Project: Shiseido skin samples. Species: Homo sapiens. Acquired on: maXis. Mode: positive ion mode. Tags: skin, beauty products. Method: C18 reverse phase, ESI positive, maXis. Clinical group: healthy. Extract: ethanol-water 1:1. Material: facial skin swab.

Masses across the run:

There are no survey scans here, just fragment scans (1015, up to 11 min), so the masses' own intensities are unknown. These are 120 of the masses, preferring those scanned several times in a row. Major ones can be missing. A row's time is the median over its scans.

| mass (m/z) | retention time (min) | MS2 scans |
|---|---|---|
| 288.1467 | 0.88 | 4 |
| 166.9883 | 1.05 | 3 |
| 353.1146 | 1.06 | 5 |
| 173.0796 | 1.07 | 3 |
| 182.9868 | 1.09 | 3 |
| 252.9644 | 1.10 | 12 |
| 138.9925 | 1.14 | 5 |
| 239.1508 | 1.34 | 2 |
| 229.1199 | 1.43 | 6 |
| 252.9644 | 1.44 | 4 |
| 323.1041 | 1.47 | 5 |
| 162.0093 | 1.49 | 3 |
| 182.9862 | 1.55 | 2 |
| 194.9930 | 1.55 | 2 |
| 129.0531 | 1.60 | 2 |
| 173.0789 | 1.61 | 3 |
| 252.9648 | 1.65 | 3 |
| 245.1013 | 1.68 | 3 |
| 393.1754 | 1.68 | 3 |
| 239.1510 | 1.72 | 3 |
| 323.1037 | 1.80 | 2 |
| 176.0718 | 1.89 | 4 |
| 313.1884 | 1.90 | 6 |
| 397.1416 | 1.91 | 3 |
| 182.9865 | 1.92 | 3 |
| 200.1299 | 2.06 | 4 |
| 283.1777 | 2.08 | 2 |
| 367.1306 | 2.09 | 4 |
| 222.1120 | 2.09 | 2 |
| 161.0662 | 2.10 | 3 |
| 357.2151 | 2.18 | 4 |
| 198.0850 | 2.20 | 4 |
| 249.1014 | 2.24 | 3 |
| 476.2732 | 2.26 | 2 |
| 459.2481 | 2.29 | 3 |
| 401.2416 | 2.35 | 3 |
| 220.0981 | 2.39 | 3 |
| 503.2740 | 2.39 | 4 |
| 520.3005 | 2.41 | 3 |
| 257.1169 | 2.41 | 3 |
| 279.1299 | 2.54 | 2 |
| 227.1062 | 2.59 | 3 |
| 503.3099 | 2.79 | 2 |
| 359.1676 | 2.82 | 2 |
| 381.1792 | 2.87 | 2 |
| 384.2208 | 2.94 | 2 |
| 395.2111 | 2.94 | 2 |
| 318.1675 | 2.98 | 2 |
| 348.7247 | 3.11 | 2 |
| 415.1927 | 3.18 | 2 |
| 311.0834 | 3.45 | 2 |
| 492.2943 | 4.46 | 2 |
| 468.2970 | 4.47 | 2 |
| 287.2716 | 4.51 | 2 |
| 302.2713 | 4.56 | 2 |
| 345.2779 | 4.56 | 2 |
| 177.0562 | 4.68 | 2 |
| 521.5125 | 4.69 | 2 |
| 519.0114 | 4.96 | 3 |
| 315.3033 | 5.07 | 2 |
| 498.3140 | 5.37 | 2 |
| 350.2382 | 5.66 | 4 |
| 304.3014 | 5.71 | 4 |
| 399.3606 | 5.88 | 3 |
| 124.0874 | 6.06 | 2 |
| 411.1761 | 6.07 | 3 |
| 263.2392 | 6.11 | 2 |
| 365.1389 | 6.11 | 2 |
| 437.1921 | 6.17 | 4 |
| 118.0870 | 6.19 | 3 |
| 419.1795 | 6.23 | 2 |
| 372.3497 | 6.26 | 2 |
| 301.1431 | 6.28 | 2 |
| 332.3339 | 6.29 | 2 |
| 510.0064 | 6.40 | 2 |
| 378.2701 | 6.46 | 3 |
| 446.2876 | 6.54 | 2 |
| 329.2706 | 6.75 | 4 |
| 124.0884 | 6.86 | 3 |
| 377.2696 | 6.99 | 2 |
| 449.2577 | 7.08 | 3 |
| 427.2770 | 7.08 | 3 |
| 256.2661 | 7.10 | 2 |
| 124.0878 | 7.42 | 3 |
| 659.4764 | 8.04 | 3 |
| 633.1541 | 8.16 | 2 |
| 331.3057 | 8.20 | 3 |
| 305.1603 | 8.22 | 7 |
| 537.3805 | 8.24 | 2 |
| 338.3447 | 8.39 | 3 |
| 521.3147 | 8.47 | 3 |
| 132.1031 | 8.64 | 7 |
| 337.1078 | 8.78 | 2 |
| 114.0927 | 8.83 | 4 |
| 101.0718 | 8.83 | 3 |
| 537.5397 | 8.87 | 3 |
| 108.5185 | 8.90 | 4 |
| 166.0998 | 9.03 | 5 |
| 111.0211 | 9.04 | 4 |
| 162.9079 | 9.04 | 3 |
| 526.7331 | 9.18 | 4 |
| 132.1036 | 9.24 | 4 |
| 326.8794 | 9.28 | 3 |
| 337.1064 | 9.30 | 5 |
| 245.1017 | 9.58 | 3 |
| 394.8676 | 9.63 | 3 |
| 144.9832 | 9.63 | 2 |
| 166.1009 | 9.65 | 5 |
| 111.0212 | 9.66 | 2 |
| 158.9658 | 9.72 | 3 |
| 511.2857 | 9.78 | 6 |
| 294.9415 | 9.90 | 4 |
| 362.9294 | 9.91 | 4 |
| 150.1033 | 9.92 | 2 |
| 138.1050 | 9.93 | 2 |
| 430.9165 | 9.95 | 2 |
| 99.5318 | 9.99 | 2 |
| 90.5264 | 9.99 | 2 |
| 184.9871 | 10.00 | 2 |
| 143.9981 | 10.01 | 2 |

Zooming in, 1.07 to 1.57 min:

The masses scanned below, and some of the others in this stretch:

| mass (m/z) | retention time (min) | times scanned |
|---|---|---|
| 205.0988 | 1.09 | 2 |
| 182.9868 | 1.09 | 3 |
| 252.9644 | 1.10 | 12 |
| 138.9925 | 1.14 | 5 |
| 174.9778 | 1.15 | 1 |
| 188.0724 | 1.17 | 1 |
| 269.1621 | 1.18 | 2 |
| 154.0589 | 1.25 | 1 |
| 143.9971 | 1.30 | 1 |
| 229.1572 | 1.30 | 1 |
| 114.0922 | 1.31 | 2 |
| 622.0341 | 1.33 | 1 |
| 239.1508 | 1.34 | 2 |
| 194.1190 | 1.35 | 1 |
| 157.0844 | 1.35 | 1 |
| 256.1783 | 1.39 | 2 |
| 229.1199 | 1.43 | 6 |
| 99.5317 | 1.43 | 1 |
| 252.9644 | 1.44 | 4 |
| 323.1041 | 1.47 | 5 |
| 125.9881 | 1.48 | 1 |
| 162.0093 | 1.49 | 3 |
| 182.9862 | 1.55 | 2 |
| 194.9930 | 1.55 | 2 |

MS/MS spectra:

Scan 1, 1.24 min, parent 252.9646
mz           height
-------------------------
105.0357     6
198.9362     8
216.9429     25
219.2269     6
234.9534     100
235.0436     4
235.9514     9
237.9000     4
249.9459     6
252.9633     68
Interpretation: Reads as inorganic or metal-containing ion.

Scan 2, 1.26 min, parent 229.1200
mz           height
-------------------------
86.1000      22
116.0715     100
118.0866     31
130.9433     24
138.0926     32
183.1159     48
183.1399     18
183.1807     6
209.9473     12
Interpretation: Ion formula probably C10H17N2O4+.
Annotated peaks:
- m/z 138.0926 C8H12NO+ (loss of C2H5NO3)
- m/z 118.0866 C5H12NO2+ (loss of C5H5NO2)
- m/z 116.0715 C5H10NO2+ (loss of C5H7NO2)
Possible structures for C10H16N2O4 [M+H]+ (probability):
- 0.44 Pyroglutamylvaline, CC(C)C(NC(=O)C1CCC(=O)N1)C(=O)O
- 0.56 something else

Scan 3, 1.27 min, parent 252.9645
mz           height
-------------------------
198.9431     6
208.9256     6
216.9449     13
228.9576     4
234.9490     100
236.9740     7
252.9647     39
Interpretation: Reads as inorganic or metal-containing ion.

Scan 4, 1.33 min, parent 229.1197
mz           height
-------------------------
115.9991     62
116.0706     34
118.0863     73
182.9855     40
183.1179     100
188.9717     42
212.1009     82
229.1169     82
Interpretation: Composition C10H17N2O4+; not identified further. A better scan would help confirm this.

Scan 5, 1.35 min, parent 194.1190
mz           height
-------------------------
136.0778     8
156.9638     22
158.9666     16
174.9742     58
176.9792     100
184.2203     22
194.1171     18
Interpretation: Reads as inorganic or metal-containing ion. A better scan would help confirm this.

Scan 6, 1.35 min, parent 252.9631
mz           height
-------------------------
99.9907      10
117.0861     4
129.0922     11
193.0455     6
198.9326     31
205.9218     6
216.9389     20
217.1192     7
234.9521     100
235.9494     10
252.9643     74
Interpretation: Reads as inorganic or metal-containing ion.

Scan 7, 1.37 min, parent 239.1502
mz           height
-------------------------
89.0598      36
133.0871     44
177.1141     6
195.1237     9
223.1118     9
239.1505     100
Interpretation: Tentatively pentaethylene glycol, OCCOCCOCCOCCOCCO (C10H22O6, [M+H]+).
Annotated peaks:
- m/z 239.1505 C10H23O6+ (precursor)
- m/z 195.1237 C8H19O5+ (loss of C2H4O)
- m/z 177.1141 C8H17O4+ (loss of C2H6O2)
- m/z 133.0871 C6H13O3+ (loss of C4H10O3)
- m/z 89.0598 C4H9O2+ (loss of C6H14O4)
Possible structures for C10H22O6 [M+H]+ (probability):
- 0.58 pentaethylene glycol, OCCOCCOCCOCCOCCO
- 0.42 something else

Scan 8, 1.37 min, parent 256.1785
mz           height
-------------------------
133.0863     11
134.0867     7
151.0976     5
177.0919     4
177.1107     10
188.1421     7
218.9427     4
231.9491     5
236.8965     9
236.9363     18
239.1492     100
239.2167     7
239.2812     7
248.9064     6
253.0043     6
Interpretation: Comes out with scan 7, and the two masses fit one molecule, C10H22O6, as [M+H]+ there and [M+NH4]+ here. Likely pentaethylene glycol, OCCOCCOCCOCCOCCO (C10H22O6, [M+NH4]+). A better scan would help confirm this.
Annotated peaks:
- m/z 239.1492 C10H23O6+ (loss of NH3)
- m/z 177.1107 C8H17O4+
- m/z 151.0976 C6H15O4+ (loss of C4H11NO2)
- m/z 133.0863 C6H13O3+
Possible structures for C10H22O6 [M+NH4]+ (probability):
- 0.75 pentaethylene glycol, OCCOCCOCCOCCOCCO
- 0.25 something else

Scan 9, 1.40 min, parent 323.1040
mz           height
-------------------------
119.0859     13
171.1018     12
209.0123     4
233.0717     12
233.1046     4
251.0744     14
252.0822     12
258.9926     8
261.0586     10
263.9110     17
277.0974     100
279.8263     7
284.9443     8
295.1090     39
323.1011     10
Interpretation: Ion formula probably C18H15N2O4+. A better scan would help confirm this.
Annotated peaks:
- m/z 323.1011 C18H15N2O4+ (precursor)
- m/z 295.1090 C17H15N2O3+ (loss of CO)
- m/z 277.0974 C17H13N2O2+ (loss of CH2O2)
- m/z 233.0717 C15H9N2O+ (loss of C3H6O3)
Possible structures for C18H14N2O4 [M+H]+ (probability):
- 0.12 CC(C(=O)O)N1C(=O)c2ccccc2N2C(=O)c3ccccc3C21 (in silico)
- 0.88 something else

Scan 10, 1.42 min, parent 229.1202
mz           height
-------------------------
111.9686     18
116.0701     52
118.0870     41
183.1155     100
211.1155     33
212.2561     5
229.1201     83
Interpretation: Composition C10H17N2O4+; not identified further. A better scan would help confirm this.

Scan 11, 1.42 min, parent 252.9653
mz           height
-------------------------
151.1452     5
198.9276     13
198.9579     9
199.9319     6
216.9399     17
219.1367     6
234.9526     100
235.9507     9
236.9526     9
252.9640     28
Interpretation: Reads as inorganic or metal-containing ion.

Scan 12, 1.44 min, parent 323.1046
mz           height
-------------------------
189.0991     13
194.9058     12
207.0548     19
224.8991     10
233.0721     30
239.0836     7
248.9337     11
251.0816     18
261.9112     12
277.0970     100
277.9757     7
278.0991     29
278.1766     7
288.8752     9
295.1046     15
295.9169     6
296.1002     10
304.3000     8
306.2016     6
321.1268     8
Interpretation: Ion formula probably C18H15N2O4+. A better scan would help confirm this.
Annotated peaks:
- m/z 295.1046 C17H15N2O3+ (loss of CO)
- m/z 277.0970 C17H13N2O2+ (loss of CH2O2)
- m/z 251.0816 C15H11N2O2+ (loss of C3H4O2)
- m/z 239.0836 C14H11N2O2+ (loss of C4H4O2)
- m/z 233.0721 C15H9N2O+ (loss of C3H6O3)
- m/z 207.0548 C13H7N2O+ (loss of C5H8O3)

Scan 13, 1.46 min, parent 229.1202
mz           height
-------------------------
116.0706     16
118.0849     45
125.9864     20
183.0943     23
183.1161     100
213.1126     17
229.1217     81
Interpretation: Neutral losses: CH2O2 to 183.1161. Low-mass fragments fit 116.0706 C5H10NO2+.

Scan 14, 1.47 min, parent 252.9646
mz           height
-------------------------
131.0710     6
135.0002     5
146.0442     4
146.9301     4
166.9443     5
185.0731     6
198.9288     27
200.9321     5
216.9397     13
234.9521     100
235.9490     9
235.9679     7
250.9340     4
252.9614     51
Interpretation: Reads as inorganic or metal-containing ion.

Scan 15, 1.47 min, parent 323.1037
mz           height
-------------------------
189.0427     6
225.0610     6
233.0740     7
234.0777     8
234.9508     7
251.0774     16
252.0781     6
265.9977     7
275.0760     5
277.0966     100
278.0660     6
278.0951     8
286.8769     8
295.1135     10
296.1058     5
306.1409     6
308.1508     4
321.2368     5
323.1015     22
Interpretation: Ion formula probably C18H15N2O4+. A better scan would help confirm this.
Annotated peaks:
- m/z 323.1015 C18H15N2O4+ (precursor)
- m/z 277.0966 C17H13N2O2+ (loss of CH2O2)
- m/z 234.0777 C12H12NO4+ (loss of C6H3N)

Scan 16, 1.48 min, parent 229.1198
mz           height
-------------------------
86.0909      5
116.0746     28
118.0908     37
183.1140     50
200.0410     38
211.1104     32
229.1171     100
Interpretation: Composition C10H17N2O4+; not identified further. A better scan would help confirm this.

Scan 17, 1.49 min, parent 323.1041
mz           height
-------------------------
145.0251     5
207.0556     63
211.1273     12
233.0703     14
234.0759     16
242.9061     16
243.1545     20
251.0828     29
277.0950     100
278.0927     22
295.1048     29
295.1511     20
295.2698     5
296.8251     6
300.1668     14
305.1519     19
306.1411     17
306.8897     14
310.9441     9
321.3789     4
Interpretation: Ion formula probably C18H15N2O4+. A better scan would help confirm this.
Annotated peaks:
- m/z 295.1048 C17H15N2O3+ (loss of CO)
- m/z 277.0950 C17H13N2O2+ (loss of CH2O2)
- m/z 251.0828 C15H11N2O2+ (loss of C3H4O2)
- m/z 234.0759 C12H12NO4+ (loss of C6H3N)
- m/z 233.0703 C15H9N2O+ (loss of C3H6O3)
- m/z 207.0556 C13H7N2O+ (loss of C5H8O3)
- m/z 145.0251 C4H5N2O4+ (loss of C14H10)

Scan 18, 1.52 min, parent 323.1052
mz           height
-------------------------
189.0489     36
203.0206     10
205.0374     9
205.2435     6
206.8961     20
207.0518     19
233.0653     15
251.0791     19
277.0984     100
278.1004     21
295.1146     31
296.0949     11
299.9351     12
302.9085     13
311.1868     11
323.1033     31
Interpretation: Ion formula probably C18H15N2O4+. A better scan would help confirm this.
Annotated peaks:
- m/z 323.1033 C18H15N2O4+ (precursor)
- m/z 296.0949 C17H14NO4+ (loss of HCN)
- m/z 277.0984 C17H13N2O2+ (loss of CH2O2)
- m/z 251.0791 C15H11N2O2+ (loss of C3H4O2)

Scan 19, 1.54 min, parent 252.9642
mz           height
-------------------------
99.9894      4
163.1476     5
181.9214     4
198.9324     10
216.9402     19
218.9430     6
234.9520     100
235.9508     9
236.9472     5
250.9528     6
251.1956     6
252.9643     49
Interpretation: Reads as inorganic or metal-containing ion.

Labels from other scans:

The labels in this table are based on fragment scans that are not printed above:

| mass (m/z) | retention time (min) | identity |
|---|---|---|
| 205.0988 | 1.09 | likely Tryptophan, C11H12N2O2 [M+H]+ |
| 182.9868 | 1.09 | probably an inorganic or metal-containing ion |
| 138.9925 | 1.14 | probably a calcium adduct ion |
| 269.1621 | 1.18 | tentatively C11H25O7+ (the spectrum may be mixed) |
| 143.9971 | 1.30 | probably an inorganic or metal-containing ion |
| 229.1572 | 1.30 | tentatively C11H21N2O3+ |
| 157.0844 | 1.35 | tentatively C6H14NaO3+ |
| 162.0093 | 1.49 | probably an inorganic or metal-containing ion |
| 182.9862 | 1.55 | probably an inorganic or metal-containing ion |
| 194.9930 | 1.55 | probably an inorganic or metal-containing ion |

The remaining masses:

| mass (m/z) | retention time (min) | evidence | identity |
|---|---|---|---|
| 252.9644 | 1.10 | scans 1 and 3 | probably an inorganic or metal-containing ion |
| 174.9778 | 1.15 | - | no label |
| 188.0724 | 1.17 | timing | probably [M+H-NH3]+ of the molecule that gives 205.0988 (likely Tryptophan) |
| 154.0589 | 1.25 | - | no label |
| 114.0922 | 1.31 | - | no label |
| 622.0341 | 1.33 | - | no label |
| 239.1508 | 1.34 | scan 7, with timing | probably [M+H]+ of the molecule that gives 256.1783 (likely pentaethylene glycol), usually a lab contaminant |
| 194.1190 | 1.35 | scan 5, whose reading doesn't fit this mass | no label |
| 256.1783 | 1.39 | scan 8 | likely pentaethylene glycol, C10H22O6 [M+NH4]+, usually a lab contaminant |
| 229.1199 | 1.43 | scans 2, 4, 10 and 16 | tentatively C10H17N2O4+ |
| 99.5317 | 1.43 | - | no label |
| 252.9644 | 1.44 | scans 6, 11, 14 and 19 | probably an inorganic or metal-containing ion |
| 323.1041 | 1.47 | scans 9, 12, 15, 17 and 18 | tentatively C18H15N2O4+ |
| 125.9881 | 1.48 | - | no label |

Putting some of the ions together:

- At 1.09 min, 2 masses probably come from one molecule, likely Tryptophan (C11H12N2O2): 205.0988 [M+H]+ and 188.0724 [M+H-NH3]+.
- At 1.39 min, 2 masses probably come from one molecule, likely pentaethylene glycol (C10H22O6), usually a lab contaminant: 256.1783 [M+NH4]+ and 239.1508 [M+H]+.